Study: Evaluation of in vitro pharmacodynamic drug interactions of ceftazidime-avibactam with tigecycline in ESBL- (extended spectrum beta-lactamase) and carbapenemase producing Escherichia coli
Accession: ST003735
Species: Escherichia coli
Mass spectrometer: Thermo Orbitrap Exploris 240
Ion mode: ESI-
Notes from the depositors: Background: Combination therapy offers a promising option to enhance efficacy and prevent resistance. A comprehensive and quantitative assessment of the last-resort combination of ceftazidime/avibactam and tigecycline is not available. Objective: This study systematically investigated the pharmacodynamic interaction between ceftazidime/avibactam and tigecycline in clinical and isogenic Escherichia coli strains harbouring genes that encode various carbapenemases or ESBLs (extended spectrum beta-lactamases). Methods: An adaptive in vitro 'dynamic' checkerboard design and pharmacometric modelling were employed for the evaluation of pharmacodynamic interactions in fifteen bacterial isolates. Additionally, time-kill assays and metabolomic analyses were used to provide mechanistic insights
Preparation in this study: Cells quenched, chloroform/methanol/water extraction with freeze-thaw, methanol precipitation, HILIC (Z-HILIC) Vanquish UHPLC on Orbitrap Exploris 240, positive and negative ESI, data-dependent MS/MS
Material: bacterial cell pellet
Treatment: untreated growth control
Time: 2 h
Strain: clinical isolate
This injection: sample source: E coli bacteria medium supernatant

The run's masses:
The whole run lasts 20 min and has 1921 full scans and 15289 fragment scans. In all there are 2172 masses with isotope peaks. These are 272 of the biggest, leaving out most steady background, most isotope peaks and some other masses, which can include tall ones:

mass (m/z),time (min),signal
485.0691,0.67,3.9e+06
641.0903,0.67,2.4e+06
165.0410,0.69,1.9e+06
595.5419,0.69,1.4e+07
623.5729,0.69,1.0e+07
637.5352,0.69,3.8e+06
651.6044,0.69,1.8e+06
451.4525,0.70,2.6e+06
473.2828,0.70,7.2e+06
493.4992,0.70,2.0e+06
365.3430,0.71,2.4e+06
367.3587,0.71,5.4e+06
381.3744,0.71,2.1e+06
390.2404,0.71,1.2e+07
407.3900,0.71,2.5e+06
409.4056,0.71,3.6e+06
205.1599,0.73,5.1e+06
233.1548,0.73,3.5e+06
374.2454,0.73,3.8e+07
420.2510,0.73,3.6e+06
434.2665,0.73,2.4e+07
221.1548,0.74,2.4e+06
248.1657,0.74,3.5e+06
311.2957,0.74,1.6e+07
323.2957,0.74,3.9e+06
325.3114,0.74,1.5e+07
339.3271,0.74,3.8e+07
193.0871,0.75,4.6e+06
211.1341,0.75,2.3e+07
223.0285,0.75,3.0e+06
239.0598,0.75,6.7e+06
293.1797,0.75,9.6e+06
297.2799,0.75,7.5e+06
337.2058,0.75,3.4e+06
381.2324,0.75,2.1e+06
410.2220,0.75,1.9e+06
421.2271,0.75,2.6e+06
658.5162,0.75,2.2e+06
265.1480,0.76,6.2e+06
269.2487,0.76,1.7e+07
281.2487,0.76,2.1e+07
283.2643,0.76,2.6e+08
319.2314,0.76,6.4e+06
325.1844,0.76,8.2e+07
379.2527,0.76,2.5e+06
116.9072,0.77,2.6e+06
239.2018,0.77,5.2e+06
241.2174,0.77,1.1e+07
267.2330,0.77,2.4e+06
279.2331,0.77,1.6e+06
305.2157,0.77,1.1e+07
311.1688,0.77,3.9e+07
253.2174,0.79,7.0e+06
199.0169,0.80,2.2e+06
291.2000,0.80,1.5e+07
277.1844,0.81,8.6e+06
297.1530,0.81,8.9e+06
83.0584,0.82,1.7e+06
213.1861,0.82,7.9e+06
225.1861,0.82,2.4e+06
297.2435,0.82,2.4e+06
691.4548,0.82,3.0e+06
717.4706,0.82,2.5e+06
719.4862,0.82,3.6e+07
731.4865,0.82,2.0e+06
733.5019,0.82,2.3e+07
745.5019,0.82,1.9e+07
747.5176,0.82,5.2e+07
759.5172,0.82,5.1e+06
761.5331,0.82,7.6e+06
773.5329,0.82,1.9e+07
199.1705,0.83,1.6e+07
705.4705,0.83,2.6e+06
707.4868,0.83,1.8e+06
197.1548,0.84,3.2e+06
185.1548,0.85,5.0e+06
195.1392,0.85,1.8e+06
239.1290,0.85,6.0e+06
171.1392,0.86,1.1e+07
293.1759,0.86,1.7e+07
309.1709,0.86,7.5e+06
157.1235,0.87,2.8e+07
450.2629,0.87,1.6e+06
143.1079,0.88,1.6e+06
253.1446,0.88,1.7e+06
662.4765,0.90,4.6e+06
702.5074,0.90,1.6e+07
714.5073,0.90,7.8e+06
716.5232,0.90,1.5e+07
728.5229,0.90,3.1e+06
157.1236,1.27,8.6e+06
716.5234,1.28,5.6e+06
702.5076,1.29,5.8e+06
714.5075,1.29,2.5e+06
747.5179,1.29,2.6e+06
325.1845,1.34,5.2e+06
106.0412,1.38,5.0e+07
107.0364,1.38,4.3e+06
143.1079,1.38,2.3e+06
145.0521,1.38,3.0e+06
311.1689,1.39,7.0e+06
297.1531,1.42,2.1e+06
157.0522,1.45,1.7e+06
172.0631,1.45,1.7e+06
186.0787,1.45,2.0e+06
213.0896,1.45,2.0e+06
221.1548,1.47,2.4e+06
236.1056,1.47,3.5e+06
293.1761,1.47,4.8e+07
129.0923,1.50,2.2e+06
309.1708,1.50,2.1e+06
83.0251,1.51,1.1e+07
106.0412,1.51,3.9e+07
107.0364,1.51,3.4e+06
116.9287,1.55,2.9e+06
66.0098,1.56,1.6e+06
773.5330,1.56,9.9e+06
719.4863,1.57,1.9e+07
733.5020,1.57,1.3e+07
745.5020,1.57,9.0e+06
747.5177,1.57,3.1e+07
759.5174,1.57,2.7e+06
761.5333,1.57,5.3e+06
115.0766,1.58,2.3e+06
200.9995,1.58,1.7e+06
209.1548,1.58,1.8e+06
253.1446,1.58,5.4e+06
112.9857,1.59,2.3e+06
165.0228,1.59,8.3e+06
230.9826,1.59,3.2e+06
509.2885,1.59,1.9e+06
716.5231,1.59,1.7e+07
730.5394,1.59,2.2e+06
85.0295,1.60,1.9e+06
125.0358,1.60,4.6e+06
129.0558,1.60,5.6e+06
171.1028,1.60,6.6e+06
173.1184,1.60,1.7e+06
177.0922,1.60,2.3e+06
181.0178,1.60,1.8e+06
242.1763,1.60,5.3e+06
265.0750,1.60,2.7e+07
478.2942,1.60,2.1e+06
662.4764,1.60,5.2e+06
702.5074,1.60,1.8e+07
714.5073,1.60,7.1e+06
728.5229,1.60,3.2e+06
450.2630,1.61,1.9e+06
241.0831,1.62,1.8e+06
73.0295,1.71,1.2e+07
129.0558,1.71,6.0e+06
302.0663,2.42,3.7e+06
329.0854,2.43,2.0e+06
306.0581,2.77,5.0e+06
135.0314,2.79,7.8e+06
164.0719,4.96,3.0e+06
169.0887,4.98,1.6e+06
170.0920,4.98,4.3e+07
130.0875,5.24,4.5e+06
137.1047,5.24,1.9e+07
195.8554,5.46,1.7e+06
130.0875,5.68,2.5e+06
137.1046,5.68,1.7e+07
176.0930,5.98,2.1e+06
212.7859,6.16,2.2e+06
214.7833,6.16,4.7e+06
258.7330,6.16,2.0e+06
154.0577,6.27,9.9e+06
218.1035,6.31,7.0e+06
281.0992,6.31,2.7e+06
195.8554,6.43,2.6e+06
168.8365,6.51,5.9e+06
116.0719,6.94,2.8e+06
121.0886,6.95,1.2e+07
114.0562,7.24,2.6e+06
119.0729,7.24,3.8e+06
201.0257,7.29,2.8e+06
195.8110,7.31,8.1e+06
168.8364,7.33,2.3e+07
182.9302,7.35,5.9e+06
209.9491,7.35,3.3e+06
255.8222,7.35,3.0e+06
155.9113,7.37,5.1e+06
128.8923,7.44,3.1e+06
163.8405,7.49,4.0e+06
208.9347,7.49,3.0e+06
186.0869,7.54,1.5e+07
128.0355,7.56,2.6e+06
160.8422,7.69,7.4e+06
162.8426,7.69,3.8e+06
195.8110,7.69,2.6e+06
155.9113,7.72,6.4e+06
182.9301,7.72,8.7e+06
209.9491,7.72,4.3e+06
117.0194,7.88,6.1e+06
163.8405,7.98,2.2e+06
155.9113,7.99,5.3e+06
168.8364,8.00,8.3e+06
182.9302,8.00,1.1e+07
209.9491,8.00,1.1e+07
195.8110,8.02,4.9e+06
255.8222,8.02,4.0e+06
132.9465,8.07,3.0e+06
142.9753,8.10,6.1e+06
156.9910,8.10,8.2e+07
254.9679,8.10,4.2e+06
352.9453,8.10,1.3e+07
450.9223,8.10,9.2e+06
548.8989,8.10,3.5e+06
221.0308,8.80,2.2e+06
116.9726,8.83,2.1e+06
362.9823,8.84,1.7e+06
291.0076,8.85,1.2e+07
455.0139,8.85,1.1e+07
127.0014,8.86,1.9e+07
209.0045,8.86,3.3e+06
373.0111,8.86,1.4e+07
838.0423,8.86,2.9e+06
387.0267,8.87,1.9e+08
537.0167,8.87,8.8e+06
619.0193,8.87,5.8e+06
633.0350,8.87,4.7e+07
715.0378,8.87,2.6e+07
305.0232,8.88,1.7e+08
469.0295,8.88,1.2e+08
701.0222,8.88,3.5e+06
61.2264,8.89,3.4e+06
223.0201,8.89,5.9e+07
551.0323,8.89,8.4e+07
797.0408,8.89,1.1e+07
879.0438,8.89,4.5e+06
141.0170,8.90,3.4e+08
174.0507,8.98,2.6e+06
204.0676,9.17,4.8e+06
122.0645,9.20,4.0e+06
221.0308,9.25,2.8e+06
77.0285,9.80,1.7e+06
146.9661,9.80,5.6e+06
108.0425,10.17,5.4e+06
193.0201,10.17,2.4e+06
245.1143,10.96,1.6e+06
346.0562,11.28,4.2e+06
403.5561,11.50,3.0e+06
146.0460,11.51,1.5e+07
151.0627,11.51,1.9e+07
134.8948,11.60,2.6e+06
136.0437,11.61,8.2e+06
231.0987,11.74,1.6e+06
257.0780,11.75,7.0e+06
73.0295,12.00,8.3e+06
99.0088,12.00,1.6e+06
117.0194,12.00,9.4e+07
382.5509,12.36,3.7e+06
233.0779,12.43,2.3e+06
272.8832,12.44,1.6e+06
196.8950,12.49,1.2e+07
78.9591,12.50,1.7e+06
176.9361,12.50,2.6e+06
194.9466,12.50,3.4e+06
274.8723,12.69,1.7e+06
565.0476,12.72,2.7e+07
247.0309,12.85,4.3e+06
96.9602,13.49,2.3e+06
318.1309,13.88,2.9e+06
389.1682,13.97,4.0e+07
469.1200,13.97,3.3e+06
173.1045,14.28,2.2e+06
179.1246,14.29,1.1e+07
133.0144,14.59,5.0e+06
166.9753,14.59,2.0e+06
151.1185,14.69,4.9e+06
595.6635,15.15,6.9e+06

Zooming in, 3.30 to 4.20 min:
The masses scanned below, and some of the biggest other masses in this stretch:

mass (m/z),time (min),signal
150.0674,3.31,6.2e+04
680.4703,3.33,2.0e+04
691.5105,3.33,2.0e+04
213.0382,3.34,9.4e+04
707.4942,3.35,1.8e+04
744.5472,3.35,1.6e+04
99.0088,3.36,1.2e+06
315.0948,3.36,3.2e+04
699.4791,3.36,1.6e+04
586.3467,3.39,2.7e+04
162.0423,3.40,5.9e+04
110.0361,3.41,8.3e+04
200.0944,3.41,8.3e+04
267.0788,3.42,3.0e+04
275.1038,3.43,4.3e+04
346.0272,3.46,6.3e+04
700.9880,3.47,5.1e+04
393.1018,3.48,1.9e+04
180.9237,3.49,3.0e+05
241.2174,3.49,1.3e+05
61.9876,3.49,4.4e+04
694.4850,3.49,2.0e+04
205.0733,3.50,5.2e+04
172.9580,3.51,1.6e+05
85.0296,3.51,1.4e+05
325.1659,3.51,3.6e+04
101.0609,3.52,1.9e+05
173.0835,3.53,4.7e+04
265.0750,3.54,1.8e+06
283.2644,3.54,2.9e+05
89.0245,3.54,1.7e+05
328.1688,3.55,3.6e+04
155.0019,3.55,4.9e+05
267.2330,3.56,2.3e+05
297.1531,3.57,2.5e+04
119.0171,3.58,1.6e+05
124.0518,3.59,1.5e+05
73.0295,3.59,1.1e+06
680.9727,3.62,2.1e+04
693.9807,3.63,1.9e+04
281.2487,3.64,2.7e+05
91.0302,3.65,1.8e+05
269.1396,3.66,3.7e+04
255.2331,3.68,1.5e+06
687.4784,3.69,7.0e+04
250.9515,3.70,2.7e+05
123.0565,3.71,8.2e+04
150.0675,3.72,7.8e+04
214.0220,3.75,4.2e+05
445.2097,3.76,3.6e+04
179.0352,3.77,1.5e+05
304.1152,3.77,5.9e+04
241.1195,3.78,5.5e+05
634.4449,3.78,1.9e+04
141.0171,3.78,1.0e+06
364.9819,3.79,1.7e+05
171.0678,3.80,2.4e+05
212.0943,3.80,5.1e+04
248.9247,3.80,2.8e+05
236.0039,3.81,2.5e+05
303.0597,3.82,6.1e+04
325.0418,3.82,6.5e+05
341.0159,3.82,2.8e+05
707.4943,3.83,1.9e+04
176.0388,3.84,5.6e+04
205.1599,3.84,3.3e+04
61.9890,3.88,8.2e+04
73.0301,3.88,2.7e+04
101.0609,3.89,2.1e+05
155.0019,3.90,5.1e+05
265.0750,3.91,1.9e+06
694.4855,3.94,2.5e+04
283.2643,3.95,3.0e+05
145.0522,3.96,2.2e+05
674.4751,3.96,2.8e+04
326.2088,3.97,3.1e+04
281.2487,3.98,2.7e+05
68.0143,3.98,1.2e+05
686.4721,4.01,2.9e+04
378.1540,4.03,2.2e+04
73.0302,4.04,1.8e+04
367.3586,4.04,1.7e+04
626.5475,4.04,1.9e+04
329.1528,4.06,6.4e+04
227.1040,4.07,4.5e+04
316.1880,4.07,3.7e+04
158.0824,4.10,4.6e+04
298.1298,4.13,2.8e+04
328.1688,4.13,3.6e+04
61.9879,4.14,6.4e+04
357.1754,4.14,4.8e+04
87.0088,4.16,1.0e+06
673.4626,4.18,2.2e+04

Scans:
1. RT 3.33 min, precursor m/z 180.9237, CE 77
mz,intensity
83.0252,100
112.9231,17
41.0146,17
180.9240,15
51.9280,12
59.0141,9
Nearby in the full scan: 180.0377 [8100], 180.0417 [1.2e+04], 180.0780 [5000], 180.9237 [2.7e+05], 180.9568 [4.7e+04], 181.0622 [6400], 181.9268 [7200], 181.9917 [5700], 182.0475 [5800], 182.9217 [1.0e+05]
No confident match or formula.

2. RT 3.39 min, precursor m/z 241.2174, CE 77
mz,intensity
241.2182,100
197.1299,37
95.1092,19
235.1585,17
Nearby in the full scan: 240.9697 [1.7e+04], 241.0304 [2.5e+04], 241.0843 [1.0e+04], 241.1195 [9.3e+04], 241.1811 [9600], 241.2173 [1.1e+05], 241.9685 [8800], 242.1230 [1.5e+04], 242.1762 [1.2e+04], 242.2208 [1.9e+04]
Ion formula C15H29O2-; adduct and structure open. The spectrum may be mixed.

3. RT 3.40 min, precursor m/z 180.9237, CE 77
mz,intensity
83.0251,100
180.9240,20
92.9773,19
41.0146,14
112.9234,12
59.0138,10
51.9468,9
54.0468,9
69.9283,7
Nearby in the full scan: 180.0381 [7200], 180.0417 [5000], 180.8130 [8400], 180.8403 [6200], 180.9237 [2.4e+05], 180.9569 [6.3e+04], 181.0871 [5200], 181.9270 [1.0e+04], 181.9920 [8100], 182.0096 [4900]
Unassigned.

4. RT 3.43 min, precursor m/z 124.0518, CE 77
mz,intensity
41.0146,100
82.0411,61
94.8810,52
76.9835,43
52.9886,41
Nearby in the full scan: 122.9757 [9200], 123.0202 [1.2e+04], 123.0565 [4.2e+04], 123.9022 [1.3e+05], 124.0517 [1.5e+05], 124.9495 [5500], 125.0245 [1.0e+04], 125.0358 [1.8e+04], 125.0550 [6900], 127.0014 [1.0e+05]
C5H6N3O-; most likely C5H7N3O as [M-H]-. No structure assigned.
Assigned peaks:
m/z 82.0411 C3H4N3- loss of C2H2O

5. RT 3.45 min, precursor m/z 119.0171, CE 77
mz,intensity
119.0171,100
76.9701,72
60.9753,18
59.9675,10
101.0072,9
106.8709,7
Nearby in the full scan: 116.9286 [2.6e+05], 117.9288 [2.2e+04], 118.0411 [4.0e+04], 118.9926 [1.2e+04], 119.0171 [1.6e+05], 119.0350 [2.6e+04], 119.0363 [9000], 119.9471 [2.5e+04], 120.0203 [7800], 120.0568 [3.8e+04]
Tentative composition C4H7O2S-. Class: Sulfonyls.
Assigned peaks:
m/z 60.9753 CHOS- loss of C3H6O
m/z 76.9701 CHO2S- loss of C3H6
m/z 101.0072 C4H5OS- loss of H2O
m/z 119.0171 C4H7O2S- (precursor)

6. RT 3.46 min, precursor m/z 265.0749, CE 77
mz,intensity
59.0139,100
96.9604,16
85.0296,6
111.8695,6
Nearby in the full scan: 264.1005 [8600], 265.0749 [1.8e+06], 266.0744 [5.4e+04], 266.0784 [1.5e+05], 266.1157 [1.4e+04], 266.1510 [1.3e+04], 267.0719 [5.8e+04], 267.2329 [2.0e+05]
C10H17O6S-; most likely C10H18O6S as [M-H]-. No structure assigned. A better scan would help confirm this.
Assigned peaks:
m/z 59.0139 C2H3O2-
m/z 85.0296 C4H5O2-
m/z 96.9604 HO4S-

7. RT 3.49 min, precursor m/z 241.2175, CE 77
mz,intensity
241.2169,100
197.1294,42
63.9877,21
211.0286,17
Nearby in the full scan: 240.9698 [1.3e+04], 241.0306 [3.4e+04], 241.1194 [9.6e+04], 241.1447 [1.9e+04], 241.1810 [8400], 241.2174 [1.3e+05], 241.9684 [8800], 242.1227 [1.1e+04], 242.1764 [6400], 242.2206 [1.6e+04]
Ion formula C15H29O2-; adduct and structure open. The spectrum may be mixed.

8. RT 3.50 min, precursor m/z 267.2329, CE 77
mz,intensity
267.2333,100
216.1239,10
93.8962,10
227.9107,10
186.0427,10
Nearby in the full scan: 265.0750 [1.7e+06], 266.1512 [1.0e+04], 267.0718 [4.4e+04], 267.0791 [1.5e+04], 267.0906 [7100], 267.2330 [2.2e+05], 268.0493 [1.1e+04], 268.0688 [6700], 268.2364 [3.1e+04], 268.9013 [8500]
Tentative composition C17H31O2-.

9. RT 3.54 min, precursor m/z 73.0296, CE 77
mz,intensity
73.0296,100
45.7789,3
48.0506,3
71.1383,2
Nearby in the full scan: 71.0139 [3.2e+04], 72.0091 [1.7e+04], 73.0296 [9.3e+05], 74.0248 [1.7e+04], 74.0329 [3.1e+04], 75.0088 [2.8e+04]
Ion formula C3H5O2-; adduct and structure open. A better scan would help confirm this.

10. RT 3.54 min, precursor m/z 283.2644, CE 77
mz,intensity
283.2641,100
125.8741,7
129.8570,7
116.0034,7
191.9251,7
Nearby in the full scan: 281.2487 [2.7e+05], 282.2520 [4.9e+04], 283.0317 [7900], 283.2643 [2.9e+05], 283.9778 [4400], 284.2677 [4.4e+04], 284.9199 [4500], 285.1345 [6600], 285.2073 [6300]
Ion formula C18H35O2-; adduct and structure open.

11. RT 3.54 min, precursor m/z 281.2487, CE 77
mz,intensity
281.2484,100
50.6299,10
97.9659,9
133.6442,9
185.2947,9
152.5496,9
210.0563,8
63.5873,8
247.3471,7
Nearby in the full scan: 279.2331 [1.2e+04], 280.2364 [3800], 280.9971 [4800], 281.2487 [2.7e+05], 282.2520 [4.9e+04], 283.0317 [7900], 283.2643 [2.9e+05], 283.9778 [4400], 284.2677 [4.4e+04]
Ion formula C18H33O2-; adduct and structure open. A better scan would help confirm this.

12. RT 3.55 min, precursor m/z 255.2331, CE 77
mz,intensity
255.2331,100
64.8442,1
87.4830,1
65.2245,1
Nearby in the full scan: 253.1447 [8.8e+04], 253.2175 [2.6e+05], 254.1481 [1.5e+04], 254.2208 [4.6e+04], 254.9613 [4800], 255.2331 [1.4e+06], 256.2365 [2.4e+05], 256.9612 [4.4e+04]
Ion formula C16H31O2-; adduct and structure open. A better scan would help confirm this.

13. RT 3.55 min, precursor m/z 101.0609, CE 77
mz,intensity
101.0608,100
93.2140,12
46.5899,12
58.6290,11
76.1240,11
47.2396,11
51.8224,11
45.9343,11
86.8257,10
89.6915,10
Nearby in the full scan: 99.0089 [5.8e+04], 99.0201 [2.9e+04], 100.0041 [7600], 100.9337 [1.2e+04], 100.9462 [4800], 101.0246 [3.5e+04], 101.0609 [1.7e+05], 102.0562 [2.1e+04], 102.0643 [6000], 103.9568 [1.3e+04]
Ion formula C5H9O2-; adduct and structure open. A better scan would help confirm this.

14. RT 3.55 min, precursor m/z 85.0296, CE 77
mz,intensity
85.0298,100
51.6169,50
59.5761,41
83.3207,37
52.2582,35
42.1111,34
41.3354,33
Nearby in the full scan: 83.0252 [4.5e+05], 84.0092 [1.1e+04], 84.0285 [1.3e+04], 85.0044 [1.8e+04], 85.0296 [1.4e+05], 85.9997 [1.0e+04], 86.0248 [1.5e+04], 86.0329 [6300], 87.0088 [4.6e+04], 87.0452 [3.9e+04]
Ion formula C4H5O2-; adduct and structure open. A better scan would help confirm this. Much of the strong signal is not assigned to this ion.

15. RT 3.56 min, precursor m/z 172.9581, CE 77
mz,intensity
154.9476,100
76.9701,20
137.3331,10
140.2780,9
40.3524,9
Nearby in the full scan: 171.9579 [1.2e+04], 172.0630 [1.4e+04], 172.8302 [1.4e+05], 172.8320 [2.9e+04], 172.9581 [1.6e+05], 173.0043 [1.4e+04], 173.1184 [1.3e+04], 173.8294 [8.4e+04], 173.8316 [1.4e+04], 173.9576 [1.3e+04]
Ion formula C2H5O5S2-; adduct and structure open. A better scan would help confirm this. The spectrum may be mixed.
Assigned peaks:
m/z 76.9701 CHO2S- loss of CH4O3S
m/z 154.9476 C2H3O4S2- loss of H2O

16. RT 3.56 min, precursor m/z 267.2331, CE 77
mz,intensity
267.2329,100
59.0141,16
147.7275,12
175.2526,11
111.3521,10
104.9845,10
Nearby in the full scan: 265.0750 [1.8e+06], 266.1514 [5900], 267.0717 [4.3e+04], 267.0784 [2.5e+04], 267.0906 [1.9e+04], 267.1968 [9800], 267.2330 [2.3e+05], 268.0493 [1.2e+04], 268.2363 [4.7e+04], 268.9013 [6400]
Ion formula C17H31O2-; adduct and structure open. A better scan would help confirm this.

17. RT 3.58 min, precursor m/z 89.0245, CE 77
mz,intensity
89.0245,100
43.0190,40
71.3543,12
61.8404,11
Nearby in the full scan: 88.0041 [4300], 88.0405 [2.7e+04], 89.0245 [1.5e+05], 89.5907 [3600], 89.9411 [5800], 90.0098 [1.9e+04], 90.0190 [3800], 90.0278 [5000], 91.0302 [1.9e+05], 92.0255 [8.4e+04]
Ion formula C3H5O3-; adduct and structure open. A better scan would help confirm this.
Assigned peaks:
m/z 43.0190 C2H3O- loss of CH2O2
m/z 89.0245 C3H5O3- (precursor)

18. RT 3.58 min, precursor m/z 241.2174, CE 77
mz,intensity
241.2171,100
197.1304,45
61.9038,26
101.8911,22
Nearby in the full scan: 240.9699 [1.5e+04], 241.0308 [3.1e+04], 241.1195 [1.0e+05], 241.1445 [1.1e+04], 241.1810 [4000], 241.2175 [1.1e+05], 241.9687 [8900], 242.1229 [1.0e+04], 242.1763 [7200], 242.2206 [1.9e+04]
Ion formula C15H29O2-; adduct and structure open. The spectrum may be mixed.

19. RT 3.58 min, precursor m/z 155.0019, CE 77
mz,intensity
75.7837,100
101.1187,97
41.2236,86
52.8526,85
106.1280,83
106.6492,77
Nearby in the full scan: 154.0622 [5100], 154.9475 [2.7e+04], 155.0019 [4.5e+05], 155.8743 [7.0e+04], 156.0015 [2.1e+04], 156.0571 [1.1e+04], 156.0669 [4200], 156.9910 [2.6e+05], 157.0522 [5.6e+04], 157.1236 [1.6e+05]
Tentative composition C3H7O5S-. A better scan would help confirm this. Much of the strong signal is not assigned to this ion.

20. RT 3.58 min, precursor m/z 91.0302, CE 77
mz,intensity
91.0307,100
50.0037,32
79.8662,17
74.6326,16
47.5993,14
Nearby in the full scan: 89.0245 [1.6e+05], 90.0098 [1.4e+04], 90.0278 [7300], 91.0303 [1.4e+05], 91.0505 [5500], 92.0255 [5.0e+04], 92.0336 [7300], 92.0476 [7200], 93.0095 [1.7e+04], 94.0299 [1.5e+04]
Ion formula C5H3N2-; adduct and structure open. A better scan would help confirm this.

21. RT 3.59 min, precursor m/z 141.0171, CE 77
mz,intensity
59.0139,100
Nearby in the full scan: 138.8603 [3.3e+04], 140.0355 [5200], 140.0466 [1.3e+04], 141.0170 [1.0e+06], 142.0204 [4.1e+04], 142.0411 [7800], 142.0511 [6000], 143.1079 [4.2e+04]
Tentative composition C4H6NaO4-. Another ion of the same compound would help confirm this.
Assigned peaks:
m/z 59.0139 C2H3O2- loss of C2H3NaO2

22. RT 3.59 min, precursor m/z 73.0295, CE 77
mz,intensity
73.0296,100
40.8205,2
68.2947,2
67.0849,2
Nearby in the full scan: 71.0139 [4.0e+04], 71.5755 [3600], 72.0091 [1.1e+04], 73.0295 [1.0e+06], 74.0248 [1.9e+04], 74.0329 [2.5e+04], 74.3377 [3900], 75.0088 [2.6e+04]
Ion formula C3H5O2-; adduct and structure open. A better scan would help confirm this.

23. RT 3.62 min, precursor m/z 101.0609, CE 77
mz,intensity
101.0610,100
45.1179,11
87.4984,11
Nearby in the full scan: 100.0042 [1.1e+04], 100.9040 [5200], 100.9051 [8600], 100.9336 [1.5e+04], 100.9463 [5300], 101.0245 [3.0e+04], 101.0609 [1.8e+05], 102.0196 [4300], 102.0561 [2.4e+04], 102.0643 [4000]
Tentative composition C5H9O2-. A better scan would help confirm this.

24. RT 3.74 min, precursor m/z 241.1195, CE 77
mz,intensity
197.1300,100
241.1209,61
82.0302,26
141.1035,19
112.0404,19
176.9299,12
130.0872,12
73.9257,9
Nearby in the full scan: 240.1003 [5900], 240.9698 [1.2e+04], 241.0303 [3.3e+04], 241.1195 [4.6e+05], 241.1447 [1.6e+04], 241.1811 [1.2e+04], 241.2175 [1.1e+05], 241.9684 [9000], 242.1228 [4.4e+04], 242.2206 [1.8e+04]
C11H17N2O4-; most likely C11H18N2O4 as [M-H]-. No structure assigned. Class: Carboxylic acids and derivatives.
Ranked candidates for C11H18N2O4 [M-H]-:
Pyroglutamylleucine, CC(C)CC(NC(=O)C1CCC(=O)N1)C(=O)O (0.41)
PyroglutamylIsoleucine, CCC(C)C(NC(=O)C1CCC(=O)N1)C(=O)O (0.28)
2-[(5-oxopyrrolidine-2-carbonyl)amino]hexanoic acid, CCCCC(NC(=O)C1CCC(=O)N1)C(=O)O (0.05)
other (0.26)
Assigned peaks:
m/z 82.0302 C4H4NO-
m/z 112.0404 C5H6NO2-
m/z 130.0872 C6H12NO2-
m/z 141.1035 C7H13N2O-
m/z 197.1300 C10H17N2O2- loss of CO2
m/z 241.1209 C11H17N2O4- (precursor)

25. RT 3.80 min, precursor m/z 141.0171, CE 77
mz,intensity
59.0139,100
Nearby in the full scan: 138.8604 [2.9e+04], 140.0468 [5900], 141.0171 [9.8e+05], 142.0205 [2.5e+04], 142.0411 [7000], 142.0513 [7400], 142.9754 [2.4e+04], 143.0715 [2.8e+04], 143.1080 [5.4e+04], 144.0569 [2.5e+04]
Probably not a sample metabolite as such: salt cluster ion, C4H6O4Na-. A better scan would help confirm this.

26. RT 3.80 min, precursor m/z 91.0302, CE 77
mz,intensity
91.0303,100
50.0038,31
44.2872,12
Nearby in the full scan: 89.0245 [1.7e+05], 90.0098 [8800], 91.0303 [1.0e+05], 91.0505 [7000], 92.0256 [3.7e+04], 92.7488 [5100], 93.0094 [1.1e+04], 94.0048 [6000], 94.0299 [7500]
C5H3N2-; most likely C5H4N2 as [M-H]-. No structure assigned. A better scan would help confirm this.
Ranked candidates for C5H4N2 [M-H]-:
Pyrrole-2-carbonitrile, N#Cc1ccc[nH]1 (0.28)
1H-pyrrole-3-carbonitrile, N#Cc1cc[nH]c1 (0.05)
other (0.67)
Assigned peaks:
m/z 50.0038 C3N- loss of C2H3N
m/z 91.0303 C5H3N2- (precursor)

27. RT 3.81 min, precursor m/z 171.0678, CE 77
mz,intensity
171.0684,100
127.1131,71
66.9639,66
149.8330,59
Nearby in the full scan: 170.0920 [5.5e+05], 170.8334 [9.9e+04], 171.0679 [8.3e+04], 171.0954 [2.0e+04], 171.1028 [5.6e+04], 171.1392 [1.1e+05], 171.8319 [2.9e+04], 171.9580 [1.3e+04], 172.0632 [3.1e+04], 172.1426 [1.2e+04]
Tentative composition C9H7N4-. A better scan would help confirm this. The spectrum may be mixed.

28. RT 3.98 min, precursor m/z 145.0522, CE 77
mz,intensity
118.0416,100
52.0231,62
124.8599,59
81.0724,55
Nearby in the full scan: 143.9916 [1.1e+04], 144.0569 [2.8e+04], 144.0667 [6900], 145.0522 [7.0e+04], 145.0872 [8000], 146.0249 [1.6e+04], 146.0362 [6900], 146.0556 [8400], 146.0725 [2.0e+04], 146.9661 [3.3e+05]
C7H5N4-; most likely C7H6N4 as [M-H]-. No structure assigned. Much of the strong signal is not assigned to this ion.

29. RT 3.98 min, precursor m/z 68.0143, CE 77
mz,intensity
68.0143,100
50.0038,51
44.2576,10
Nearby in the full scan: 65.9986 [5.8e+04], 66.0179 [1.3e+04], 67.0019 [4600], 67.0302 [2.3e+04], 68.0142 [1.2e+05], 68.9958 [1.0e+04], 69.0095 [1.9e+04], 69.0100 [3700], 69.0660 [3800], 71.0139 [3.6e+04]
C3H2NO-; most likely C3H3NO as [M-H]-. No structure assigned. A better scan would help confirm this.
Assigned peaks:
m/z 50.0038 C3N- loss of H2O
m/z 68.0143 C3H2NO- (precursor)

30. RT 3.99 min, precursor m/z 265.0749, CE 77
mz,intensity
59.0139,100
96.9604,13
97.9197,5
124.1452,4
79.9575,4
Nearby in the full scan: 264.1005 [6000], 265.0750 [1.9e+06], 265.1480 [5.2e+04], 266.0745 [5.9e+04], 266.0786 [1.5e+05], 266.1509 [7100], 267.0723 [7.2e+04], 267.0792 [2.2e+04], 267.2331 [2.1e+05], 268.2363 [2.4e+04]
Ion formula C10H17O6S-; adduct and structure open. A better scan would help confirm this.
Assigned peaks:
m/z 59.0139 C2H3O2-
m/z 96.9604 HO4S-

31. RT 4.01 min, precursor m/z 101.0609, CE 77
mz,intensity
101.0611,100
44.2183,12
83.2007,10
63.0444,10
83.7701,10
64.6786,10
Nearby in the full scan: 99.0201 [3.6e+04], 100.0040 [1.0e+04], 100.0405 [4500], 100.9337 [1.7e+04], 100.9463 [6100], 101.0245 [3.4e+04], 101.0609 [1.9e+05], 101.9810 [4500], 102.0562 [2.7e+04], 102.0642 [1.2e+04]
Ion formula C5H9O2-; adduct and structure open. A better scan would help confirm this.

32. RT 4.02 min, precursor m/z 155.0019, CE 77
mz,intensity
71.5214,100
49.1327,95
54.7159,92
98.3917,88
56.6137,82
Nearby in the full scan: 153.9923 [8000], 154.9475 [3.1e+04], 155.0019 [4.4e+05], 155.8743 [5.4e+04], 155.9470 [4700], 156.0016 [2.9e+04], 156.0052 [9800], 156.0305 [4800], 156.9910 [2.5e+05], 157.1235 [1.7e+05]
Tentative composition C3H7O5S-. A better scan would help confirm this. Much of the strong signal is not assigned to this ion.

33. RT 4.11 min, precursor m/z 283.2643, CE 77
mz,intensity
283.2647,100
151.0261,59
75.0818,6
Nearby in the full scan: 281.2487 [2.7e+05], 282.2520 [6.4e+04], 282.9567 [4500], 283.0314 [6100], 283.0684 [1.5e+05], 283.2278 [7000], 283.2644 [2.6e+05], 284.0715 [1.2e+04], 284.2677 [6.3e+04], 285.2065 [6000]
Ion formula C18H35O2-; adduct and structure open. A better scan would help confirm this.

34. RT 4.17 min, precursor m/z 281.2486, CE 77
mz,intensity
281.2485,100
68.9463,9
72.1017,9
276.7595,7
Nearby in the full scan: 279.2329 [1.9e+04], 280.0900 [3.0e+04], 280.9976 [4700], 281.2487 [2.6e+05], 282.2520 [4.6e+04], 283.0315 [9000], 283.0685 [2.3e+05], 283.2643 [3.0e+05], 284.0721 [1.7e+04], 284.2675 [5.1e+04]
Ion formula C18H33O2-; adduct and structure open.

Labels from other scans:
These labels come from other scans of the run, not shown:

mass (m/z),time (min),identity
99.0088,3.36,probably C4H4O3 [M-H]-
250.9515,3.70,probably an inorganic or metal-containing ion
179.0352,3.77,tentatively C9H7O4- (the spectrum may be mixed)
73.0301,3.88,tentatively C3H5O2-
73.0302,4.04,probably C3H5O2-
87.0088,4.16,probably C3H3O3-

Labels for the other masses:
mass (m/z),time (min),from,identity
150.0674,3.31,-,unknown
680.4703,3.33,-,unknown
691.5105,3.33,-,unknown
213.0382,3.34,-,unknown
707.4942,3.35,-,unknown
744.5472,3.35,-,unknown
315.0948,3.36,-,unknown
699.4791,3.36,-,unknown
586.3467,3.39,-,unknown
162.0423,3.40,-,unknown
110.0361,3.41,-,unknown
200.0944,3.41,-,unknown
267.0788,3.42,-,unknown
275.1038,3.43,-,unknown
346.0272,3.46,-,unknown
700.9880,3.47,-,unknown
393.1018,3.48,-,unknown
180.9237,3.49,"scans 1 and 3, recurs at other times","unknown (perhaps background, or a peak's tail)"
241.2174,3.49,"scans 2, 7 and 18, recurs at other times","probably C15H29O2- (the spectrum may be mixed) (perhaps background, or a peak's tail)"
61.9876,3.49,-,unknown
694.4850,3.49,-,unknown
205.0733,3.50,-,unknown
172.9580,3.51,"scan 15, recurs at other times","probably C2H5O5S2- (the spectrum may be mixed) (perhaps background, or a peak's tail)"
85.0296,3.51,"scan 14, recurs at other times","probably C4H5O2- (the spectrum may be mixed) (perhaps background, or a peak's tail)"
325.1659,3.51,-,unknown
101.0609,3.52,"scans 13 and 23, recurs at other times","probably C5H9O2- (perhaps background, or a peak's tail)"
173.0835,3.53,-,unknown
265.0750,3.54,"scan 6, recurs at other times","probably C10H18O6S [M-H]- (perhaps background, or a peak's tail)"
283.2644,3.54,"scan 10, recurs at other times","probably C18H35O2- (perhaps background, or a peak's tail)"
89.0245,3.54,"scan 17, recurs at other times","probably C3H5O3- (perhaps background, or a peak's tail)"
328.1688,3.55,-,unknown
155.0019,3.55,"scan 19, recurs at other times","tentatively C3H7O5S- (the spectrum may be mixed) (perhaps background, or a peak's tail)"
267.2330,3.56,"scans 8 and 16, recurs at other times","tentatively C17H31O2- (perhaps background, or a peak's tail)"
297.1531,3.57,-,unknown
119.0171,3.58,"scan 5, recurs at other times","tentatively C4H7O2S- (perhaps background, or a peak's tail)"
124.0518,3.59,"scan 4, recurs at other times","probably C5H7N3O [M-H]- (perhaps background, or a peak's tail)"
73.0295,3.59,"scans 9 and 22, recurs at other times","probably C3H5O2- (perhaps background, or a peak's tail)"
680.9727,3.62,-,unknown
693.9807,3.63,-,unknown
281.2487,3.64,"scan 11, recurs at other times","probably C18H33O2- (perhaps background, or a peak's tail)"
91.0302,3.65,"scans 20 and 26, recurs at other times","probably C5H4N2 [M-H]- (perhaps background, or a peak's tail)"
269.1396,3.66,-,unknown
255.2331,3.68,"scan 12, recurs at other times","probably C16H31O2- (perhaps background, or a peak's tail)"
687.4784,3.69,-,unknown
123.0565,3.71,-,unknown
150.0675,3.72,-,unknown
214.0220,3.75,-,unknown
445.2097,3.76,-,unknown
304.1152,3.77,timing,probably [M+NO3]- of the molecule that gives 241.1195 (C11H18N2O4)
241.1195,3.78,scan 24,probably C11H18N2O4 [M-H]-
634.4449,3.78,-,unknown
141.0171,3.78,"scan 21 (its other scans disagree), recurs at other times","tentatively C4H6NaO4- (perhaps background, or a peak's tail)"
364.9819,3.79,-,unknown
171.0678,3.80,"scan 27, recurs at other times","tentatively C9H7N4- (the spectrum may be mixed) (perhaps background, or a peak's tail)"
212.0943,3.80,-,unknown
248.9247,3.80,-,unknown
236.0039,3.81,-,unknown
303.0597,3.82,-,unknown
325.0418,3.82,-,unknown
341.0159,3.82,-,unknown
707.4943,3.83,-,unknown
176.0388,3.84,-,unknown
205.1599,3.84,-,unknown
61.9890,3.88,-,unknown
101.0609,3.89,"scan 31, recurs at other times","probably C5H9O2- (perhaps background, or a peak's tail)"
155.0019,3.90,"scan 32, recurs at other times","tentatively C3H7O5S- (the spectrum may be mixed) (perhaps background, or a peak's tail)"
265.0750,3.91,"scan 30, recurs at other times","probably C10H17O6S- (perhaps background, or a peak's tail)"
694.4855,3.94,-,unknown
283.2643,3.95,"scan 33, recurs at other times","probably C18H35O2- (perhaps background, or a peak's tail)"
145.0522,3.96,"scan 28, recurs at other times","probably C7H6N4 [M-H]- (the spectrum may be mixed) (perhaps background, or a peak's tail)"
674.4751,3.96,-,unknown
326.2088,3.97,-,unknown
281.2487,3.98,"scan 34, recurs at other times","probably C18H33O2- (perhaps background, or a peak's tail)"
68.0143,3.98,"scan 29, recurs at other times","probably C3H3NO [M-H]- (perhaps background, or a peak's tail)"
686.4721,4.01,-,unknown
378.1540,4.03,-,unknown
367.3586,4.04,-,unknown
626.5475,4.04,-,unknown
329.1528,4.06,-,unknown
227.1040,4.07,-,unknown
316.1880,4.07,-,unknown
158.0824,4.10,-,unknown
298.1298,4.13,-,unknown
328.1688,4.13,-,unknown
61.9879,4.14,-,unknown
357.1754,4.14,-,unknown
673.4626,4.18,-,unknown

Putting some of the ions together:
- At 3.78 min, 2 masses probably come from one molecule, C11H18N2O4: 241.1195 [M-H]- and 304.1152 [M+NO3]-.